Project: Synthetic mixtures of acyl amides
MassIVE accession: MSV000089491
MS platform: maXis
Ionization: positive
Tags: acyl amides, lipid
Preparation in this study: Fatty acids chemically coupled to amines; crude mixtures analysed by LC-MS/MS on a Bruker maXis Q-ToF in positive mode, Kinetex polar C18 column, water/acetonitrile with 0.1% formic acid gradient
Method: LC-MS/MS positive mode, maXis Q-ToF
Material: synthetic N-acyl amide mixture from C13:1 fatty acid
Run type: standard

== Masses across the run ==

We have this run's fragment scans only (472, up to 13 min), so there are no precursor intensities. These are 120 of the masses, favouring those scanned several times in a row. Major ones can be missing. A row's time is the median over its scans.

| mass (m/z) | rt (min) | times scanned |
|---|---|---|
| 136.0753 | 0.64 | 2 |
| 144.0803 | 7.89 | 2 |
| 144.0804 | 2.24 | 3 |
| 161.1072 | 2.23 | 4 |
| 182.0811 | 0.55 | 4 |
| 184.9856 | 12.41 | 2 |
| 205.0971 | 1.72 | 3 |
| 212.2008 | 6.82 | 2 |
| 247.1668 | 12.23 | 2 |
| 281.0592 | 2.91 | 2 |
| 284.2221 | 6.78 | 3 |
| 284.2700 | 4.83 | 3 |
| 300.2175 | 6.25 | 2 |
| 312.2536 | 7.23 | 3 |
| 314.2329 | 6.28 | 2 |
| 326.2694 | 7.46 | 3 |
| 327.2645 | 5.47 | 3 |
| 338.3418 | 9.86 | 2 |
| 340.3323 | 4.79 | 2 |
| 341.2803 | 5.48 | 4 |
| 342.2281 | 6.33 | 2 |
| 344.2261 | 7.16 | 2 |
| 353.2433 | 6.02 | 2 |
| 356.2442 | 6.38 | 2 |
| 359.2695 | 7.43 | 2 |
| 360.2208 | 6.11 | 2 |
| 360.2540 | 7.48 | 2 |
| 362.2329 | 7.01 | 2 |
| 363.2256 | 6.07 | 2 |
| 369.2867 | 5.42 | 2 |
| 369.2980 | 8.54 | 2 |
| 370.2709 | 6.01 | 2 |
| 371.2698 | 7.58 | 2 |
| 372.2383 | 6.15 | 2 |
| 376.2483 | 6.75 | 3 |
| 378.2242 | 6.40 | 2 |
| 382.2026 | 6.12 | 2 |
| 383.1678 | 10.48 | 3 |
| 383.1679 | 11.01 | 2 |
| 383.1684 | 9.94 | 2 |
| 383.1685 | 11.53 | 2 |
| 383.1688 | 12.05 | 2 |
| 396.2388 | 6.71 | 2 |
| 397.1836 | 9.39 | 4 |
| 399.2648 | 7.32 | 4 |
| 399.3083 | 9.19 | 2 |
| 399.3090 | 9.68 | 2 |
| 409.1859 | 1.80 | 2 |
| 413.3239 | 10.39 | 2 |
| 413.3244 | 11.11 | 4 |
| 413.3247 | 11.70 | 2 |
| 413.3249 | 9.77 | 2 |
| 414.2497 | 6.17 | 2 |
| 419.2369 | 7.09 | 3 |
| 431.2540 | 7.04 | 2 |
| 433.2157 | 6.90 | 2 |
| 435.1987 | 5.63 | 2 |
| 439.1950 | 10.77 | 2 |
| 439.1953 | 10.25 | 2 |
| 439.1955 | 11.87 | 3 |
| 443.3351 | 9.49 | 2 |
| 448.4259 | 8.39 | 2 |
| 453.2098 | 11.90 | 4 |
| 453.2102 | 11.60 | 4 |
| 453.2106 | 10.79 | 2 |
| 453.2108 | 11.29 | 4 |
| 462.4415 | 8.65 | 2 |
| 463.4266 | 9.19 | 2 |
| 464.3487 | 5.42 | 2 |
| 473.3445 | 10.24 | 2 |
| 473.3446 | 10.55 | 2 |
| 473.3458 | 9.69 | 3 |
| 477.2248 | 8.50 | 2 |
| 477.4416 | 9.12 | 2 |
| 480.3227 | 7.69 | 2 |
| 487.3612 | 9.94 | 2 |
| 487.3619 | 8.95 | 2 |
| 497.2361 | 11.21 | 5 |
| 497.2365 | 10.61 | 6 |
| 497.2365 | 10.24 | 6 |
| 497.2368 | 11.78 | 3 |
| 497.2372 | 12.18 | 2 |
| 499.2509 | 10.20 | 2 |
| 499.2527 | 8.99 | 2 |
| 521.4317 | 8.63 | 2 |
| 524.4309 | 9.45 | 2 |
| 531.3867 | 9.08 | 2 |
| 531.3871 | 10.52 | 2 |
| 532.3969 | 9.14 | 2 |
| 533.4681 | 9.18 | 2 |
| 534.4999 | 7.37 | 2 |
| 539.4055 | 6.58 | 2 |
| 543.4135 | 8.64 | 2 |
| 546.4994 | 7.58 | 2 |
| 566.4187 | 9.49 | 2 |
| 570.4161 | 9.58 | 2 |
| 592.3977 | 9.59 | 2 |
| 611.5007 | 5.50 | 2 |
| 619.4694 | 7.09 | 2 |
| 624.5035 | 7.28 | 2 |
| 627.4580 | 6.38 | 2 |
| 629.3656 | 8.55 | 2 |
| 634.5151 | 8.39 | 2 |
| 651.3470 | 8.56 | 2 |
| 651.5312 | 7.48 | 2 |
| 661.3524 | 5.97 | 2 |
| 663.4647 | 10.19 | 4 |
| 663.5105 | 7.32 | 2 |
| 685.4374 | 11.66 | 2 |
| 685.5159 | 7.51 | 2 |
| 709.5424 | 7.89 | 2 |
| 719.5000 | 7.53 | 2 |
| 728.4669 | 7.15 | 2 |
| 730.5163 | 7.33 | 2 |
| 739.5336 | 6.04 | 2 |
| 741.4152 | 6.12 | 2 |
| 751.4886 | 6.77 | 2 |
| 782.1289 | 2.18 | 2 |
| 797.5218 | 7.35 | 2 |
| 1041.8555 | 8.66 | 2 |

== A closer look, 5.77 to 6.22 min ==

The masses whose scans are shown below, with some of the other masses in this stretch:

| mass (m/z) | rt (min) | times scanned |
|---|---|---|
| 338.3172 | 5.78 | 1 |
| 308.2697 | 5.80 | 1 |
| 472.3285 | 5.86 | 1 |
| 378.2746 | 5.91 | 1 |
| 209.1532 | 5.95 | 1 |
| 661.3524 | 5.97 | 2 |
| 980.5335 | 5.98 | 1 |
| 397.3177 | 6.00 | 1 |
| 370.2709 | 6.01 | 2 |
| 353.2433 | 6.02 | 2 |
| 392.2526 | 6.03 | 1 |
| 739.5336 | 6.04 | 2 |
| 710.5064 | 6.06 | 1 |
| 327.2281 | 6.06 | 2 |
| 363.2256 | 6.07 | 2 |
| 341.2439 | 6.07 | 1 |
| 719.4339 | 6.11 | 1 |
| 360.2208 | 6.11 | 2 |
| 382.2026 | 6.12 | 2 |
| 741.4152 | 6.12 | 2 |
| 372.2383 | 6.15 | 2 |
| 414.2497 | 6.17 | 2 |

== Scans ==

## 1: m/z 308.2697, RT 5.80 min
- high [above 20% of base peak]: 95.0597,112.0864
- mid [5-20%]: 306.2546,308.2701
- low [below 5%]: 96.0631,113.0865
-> Likely formula C18H33N3O ([M+H]+, ion C18H34N3O+). Likely class: Fatty Acyls.
Peaks:
  308.2701 precursor
  112.0864 C5H10N3+
  95.0597 C5H7N2+

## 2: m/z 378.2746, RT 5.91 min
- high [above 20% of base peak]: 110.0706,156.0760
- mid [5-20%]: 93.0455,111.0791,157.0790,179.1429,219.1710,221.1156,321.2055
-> Likely formula C21H35N3O3 ([M+H]+, ion C21H36N3O3+). Likely class: Carboxylic acids and derivatives.
Peaks:
  179.1429 C12H19O+
  156.0760 C6H10N3O2+
  110.0706 C5H8N3+
  93.0455 C5H5N2+

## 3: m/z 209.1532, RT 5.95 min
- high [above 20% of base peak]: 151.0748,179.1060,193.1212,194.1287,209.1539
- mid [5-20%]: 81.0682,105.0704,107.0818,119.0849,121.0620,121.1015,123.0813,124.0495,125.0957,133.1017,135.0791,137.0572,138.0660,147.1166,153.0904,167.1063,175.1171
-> Likely formula C13H20O2 ([M+H]+, ion C13H21O2+). Likely class: Pyrans.
Peaks:
  209.1539 precursor
  194.1287 C12H18O2+•
  193.1212 C12H17O2+
  179.1060 C11H15O2+
  167.1063 C10H15O2+
  153.0904 C9H13O2+
  151.0748 C9H11O2+
  147.1166 C11H15+
  135.0791 C9H11O+
  133.1017 C10H13+
  125.0957 C8H13O+
  121.1015 C9H13+
  119.0849 C9H11+
  105.0704 C8H9+

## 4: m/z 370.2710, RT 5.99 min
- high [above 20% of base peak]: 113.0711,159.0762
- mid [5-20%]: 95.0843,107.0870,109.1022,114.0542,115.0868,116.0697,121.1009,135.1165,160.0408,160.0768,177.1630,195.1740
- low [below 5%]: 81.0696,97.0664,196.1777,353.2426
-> Likely formula C19H35N3O4 ([M+H]+, ion C19H36N3O4+). Likely class: Carboxylic acids and derivatives.
Peaks:
  353.2426 C19H33N2O4+
  195.1740 C13H23O+
  177.1630 C13H21+
  159.0762 C6H11N2O3+
  135.1165 C10H15+
  121.1009 C9H13+
  116.0697 C5H10NO2+
  115.0868 C5H11N2O+
  114.0542 C5H8NO2+
  113.0711 C5H9N2O+
  95.0843 C7H11+
  81.0696 C6H9+

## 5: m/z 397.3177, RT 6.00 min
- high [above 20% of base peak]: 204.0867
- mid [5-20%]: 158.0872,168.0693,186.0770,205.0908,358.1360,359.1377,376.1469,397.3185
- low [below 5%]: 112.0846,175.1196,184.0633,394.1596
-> Ion formula C21H41N4O3+; adduct and structure open. This scan alone may not settle the call. Some main peaks are unassigned, so the spectrum may be mixed.

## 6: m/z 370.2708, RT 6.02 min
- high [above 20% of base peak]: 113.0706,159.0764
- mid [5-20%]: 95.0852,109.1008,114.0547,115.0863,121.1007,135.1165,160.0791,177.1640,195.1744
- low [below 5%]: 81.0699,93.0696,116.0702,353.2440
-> Likely formula C19H35N3O4 ([M+H]+, ion C19H36N3O4+). Likely class: Carboxylic acids and derivatives.
Peaks:
  195.1744 C13H23O+
  177.1640 C13H21+
  159.0764 C6H11N2O3+
  135.1165 C10H15+
  121.1007 C9H13+
  115.0863 C5H11N2O+
  114.0547 C5H8NO2+
  113.0706 C5H9N2O+
  109.1008 C8H13+
  95.0852 C7H11+
  81.0699 C6H9+

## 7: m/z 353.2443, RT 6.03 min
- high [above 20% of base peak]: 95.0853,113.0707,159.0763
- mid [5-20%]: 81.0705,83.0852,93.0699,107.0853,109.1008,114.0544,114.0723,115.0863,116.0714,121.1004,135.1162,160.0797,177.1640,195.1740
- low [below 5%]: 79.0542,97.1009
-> Appears at about the same time as scan 4, and the two masses fit one molecule, C19H35N3O4, as [M+H]+ there and [M+H-NH3]+ here. The ion is then C19H33N2O4+.
Peaks:
  195.1740 C13H23O+
  177.1640 C13H21+
  159.0763 C6H11N2O3+
  135.1162 C10H15+
  121.1004 C9H13+
  114.0544 C5H8NO2+
  113.0707 C5H9N2O+
  109.1008 C8H13+
  107.0853 C8H11+
  97.1009 C7H13+
  95.0853 C7H11+
  93.0699 C7H9+
  83.0852 C6H11+
  81.0705 C6H9+
  79.0542 C6H7+

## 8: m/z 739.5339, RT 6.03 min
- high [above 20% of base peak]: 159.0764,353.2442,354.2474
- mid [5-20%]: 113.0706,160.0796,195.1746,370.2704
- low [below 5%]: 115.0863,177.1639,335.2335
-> Comes out with scan 4, and the two masses fit one molecule, C19H35N3O4, as [M+H]+ there and [2M+H]+ here. A weak lead: FA 13:1 amide of citrulline, C19H35N3O4, [2M+H]+. Another ion of the same compound would help confirm this.
Peaks:
  195.1746 C13H23O+
  177.1639 C13H21+
  159.0764 C6H11N2O3+
  113.0706 C5H9N2O+

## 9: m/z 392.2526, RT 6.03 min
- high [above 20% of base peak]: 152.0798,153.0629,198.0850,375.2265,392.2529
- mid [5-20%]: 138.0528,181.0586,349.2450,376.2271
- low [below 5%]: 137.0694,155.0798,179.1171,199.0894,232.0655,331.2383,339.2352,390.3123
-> Elutes with scan 4, and the two masses fit one molecule, C19H35N3O4, as [M+H]+ there and [M+Na]+ here. Probably FA 13:1 amide of citrulline, C19H35N3O4, as [M+Na]+.
Peaks:
  392.2529 precursor
  349.2450 C18H34N2NaO3+
  198.0850 C6H13N3NaO3+
  181.0586 C6H10N2NaO3+
  179.1171 C10H15N2O+
  153.0629 C5H10N2NaO2+
  152.0798 C5H11N3NaO+
  138.0528 C5H9NNaO2+

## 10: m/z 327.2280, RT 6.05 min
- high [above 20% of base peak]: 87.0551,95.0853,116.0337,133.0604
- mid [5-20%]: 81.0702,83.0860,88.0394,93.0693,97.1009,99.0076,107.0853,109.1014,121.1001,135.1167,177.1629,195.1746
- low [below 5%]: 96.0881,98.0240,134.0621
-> Likely formula C17H30N2O4 ([M+H]+, ion C17H31N2O4+). Likely class: Carboxylic acids and derivatives.
Peaks:
  195.1746 C13H23O+
  177.1629 C13H21+
  135.1167 C10H15+
  133.0604 C4H9N2O3+
  121.1001 C9H13+
  116.0337 C4H6NO3+
  109.1014 C8H13+
  107.0853 C8H11+
  99.0076 C4H3O3+
  97.1009 C7H13+
  95.0853 C7H11+
  93.0693 C7H9+
  88.0394 C3H6NO2+
  87.0551 C3H7N2O+
  83.0860 C6H11+
  81.0702 C6H9+

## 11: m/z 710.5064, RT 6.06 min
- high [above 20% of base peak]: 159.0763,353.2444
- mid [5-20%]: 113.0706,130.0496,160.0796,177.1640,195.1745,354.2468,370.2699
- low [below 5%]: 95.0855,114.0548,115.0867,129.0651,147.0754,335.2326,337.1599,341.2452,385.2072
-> Fragments with one fitting formula: 159.0763 C6H11N2O3+, 130.0496 C5H8NO3+, 113.0706 C5H9N2O+. Ranked ion formulas (unconfirmed): C37H68N5O8+, score 0.14. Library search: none.

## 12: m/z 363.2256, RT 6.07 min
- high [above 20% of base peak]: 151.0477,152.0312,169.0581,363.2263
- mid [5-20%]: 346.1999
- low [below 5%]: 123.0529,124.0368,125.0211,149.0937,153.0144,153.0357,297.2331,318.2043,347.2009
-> Ion formula probably C18H32N2NaO4+. Likely class: Carboxylic acids and derivatives.
Peaks:
  363.2263 precursor
  318.2043 C17H29NNaO3+
  169.0581 C5H10N2NaO3+
  153.0144 C5H6NaO4+
  152.0312 C5H7NNaO3+
  151.0477 C5H8N2NaO2+
  125.0211 C4H6NaO3+
  124.0368 C4H7NNaO2+
  123.0529 C4H8N2NaO+

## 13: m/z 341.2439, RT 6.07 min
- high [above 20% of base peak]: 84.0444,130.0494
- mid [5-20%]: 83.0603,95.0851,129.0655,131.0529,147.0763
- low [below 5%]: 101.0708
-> Likely formula C18H32N2O4 ([M+H]+, ion C18H33N2O4+). Likely class: Carboxylic acids and derivatives.
Peaks:
  147.0763 C5H11N2O3+
  130.0494 C5H8NO3+
  129.0655 C5H9N2O2+
  101.0708 C4H9N2O+
  95.0851 C7H11+
  84.0444 C4H6NO+
  83.0603 C4H7N2+

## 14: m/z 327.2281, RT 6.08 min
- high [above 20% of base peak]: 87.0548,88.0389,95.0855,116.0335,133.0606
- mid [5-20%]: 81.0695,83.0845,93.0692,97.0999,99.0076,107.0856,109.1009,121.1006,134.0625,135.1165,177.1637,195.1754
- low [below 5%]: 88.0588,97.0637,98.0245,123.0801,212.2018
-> Likely formula C17H30N2O4 ([M+H]+, ion C17H31N2O4+). Likely class: Carboxylic acids and derivatives.
Peaks:
  177.1637 C13H21+
  135.1165 C10H15+
  133.0606 C4H9N2O3+
  121.1006 C9H13+
  116.0335 C4H6NO3+
  109.1009 C8H13+
  107.0856 C8H11+
  99.0076 C4H3O3+
  97.0999 C7H13+
  97.0637 C6H9O+
  95.0855 C7H11+
  93.0692 C7H9+
  88.0389 C3H6NO2+
  87.0548 C3H7N2O+
  83.0845 C6H11+
  81.0695 C6H9+

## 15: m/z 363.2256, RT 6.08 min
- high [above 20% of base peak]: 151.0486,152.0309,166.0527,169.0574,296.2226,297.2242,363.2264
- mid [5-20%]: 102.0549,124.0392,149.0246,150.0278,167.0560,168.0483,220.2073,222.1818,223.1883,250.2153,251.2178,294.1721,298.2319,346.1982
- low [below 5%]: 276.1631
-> Comes out with scan 13, and together they fit one molecule, C18H32N2O4, as [M+H]+ there and [M+Na]+ here. The ion is then C18H32N2NaO4+.

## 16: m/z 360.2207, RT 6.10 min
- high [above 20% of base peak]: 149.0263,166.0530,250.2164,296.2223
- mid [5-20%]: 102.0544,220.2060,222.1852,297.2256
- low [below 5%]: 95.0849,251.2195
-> Ion formula C18H34NO4S+; adduct and structure open. Likely class: Carboxylic acids and derivatives.
Peaks:
  296.2223 C17H30NO3+
  250.2164 C16H28NO+
  222.1852 C14H24NO+
  220.2060 C15H26N+
  166.0530 C5H12NO3S+
  149.0263 C5H9O3S+
  102.0544 C4H8NO2+

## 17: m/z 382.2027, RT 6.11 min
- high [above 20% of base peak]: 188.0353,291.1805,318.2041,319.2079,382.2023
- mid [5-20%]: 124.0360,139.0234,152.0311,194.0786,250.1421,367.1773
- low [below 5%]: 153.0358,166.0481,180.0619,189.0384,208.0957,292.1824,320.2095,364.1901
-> Likely formula C18H33NO4S ([M+Na]+, ion C18H33NNaO4S+). Likely class: Carboxylic acids and derivatives. Another ion of the same compound would help confirm this.
Peaks:
  382.2023 precursor
  318.2041 C17H29NNaO3+
  208.0957 C11H14NO3+
  194.0786 C8H13NNaO3+
  188.0353 C5H11NNaO3S+
  152.0311 C5H7NNaO3+
  124.0360 C4H7NNaO2+

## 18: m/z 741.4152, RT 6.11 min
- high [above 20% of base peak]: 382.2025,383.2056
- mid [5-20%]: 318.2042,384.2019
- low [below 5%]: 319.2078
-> Comes out with scan 17, and together they fit one molecule, C18H33NO4S, as [M+Na]+ there and [2M+Na]+ here. That would make the ion C36H66N2NaO8S2+.

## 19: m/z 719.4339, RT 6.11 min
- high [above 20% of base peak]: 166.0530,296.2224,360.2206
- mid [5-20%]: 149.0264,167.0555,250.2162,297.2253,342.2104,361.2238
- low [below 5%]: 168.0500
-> Appears at about the same time as scan 17, and together they fit one molecule, C18H33NO4S, as [M+Na]+ there and [2M+H]+ here. That would make the ion C36H67N2O8S2+.
Peaks:
  360.2206 C18H34NO4S+
  296.2224 C17H30NO3+
  250.2162 C16H28NO+
  166.0530 C5H12NO3S+
  149.0264 C5H9O3S+

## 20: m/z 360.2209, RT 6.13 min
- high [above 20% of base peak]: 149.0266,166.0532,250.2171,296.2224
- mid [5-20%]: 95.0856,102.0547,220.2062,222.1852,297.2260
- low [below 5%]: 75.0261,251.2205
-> Comes out with scan 17, and the two masses fit one molecule, C18H33NO4S, as [M+Na]+ there and [M+H]+ here. So this ion is probably C18H34NO4S+.
Peaks:
  296.2224 C17H30NO3+
  250.2171 C16H28NO+
  222.1852 C14H24NO+
  220.2062 C15H26N+
  166.0532 C5H12NO3S+
  149.0266 C5H9O3S+
  102.0547 C4H8NO2+
  95.0856 C7H11+
  75.0261 C3H7S+

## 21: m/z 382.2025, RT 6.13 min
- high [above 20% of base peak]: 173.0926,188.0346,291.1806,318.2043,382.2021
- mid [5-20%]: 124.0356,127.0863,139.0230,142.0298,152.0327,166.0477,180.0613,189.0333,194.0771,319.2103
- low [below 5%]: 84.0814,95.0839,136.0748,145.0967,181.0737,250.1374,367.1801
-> Likely formula C18H33NO4S ([M+Na]+, ion C18H33NNaO4S+). Likely class: Carboxylic acids and derivatives. Another ion of the same compound would help confirm this.
Peaks:
  382.2021 precursor
  318.2043 C17H29NNaO3+
  173.0926 C10H14NaO+
  166.0477 C6H9NNaO3+
  142.0298 C4H9NNaOS+
  136.0748 C8H10NO+
  124.0356 C4H7NNaO2+
  84.0814 C5H10N+

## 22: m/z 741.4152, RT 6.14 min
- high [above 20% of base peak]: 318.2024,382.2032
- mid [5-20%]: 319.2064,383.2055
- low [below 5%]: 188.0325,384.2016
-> Appears at about the same time as scan 17, and together they fit one molecule, C18H33NO4S, as [M+Na]+ there and [2M+Na]+ here. So this ion is probably C36H66N2NaO8S2+.
Peaks:
  382.2032 C20H32NO4S+
  318.2024 C17H29NNaO3+

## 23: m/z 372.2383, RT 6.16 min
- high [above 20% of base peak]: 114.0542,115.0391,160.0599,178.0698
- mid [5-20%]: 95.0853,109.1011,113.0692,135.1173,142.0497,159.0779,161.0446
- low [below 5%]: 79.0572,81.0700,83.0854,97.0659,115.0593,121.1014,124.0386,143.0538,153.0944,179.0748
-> Likely formula C19H33NO6 ([M+H]+, ion C19H34NO6+). Likely class: Carboxylic acids and derivatives.
Chance of each structure for C19H33NO6 [M+H]+:
  C=CCCCCCCCCCCC(=O)NC(CCC(O)C(=O)O)C(=O)O (in silico) 0.08
  14-[(1-carboxy-4-oxobutyl)amino]-14-oxotetradecanoic acid, O=CCCC(NC(=O)CCCCCCCCCCCCC(=O)O)C(=O)O 0.04
  none of these 0.88
Peaks:
  178.0698 C6H12NO5+
  161.0446 C6H9O5+
  160.0599 C6H10NO4+
  142.0497 C6H8NO3+
  135.1173 C10H15+
  115.0391 C5H7O3+
  114.0542 C5H8NO2+
  109.1011 C8H13+
  95.0853 C7H11+

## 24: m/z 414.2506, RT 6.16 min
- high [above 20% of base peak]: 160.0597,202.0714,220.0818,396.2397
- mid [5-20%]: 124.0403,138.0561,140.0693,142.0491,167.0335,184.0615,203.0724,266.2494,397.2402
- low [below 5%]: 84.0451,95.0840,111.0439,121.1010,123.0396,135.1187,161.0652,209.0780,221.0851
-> Precursor loses H2O to 396.2397. Fragments with one fitting formula: 142.0491 C6H8NO3+. No confident formula. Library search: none.

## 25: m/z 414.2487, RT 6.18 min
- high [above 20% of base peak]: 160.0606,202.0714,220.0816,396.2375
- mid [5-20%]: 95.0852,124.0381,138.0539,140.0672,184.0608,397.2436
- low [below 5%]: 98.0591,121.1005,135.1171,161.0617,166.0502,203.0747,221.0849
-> Precursor loses H2O to 396.2375. Fragments with one fitting formula: 95.0852 C7H11+. No confident formula. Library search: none.

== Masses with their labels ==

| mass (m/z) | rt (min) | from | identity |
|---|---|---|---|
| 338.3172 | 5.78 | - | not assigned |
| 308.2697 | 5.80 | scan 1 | probably C18H33N3O [M+H]+ |
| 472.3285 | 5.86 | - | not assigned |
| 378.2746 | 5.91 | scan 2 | probably C21H35N3O3 [M+H]+ |
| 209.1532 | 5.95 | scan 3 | probably C13H20O2 [M+H]+ |
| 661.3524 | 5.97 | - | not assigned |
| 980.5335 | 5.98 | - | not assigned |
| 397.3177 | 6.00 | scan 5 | probably C21H41N4O3+ (the spectrum may be mixed) |
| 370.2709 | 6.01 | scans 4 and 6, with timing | probably [M+H]+ of the molecule that gives 392.2526 (likely FA 13:1 amide of citrulline) |
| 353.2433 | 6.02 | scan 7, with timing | probably [M+H-NH3]+ of the molecule that gives 739.5336 (tentatively FA 13:1 amide of citrulline) |
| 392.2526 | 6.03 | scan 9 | likely FA 13:1 amide of citrulline, C19H35N3O4 [M+Na]+ |
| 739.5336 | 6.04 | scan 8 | tentatively FA 13:1 amide of citrulline, C19H35N3O4 [2M+H]+ |
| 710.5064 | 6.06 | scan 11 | not assigned |
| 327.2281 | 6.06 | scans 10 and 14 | probably C17H30N2O4 [M+H]+ |
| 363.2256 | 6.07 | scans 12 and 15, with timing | probably [M+Na]+ of the molecule that gives 341.2439 (C18H32N2O4) |
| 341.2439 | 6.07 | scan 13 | probably C18H32N2O4 [M+H]+ |
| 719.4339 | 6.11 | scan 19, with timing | probably [2M+H]+ of the molecule that gives 382.2026 (C18H33NO4S) |
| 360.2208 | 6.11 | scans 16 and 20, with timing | probably [M+H]+ of the molecule that gives 382.2026 (C18H33NO4S) |
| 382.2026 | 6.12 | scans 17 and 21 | probably C18H33NO4S [M+Na]+ |
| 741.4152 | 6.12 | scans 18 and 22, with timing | probably [2M+Na]+ of the molecule that gives 382.2026 (C18H33NO4S) |
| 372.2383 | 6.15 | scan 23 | probably C19H33NO6 [M+H]+ |
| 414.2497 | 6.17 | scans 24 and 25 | not assigned |

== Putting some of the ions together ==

- At 6.03 min, 2 masses probably come from one molecule, likely FA 13:1 amide of citrulline (C19H35N3O4): 392.2526 [M+Na]+ and 370.2709 [M+H]+.
- At 6.04 min, 2 masses probably come from one molecule, tentatively FA 13:1 amide of citrulline (C19H35N3O4): 739.5336 [2M+H]+ and 353.2433 [M+H-NH3]+.
- At 6.07 min, 2 masses probably come from one molecule, C18H32N2O4: 341.2439 [M+H]+ and 363.2256 [M+Na]+.
- At 6.12 min, 4 masses probably come from one molecule, C18H33NO4S: 382.2026 [M+Na]+, 360.2208 [M+H]+, 719.4339 [2M+H]+ and 741.4152 [2M+Na]+.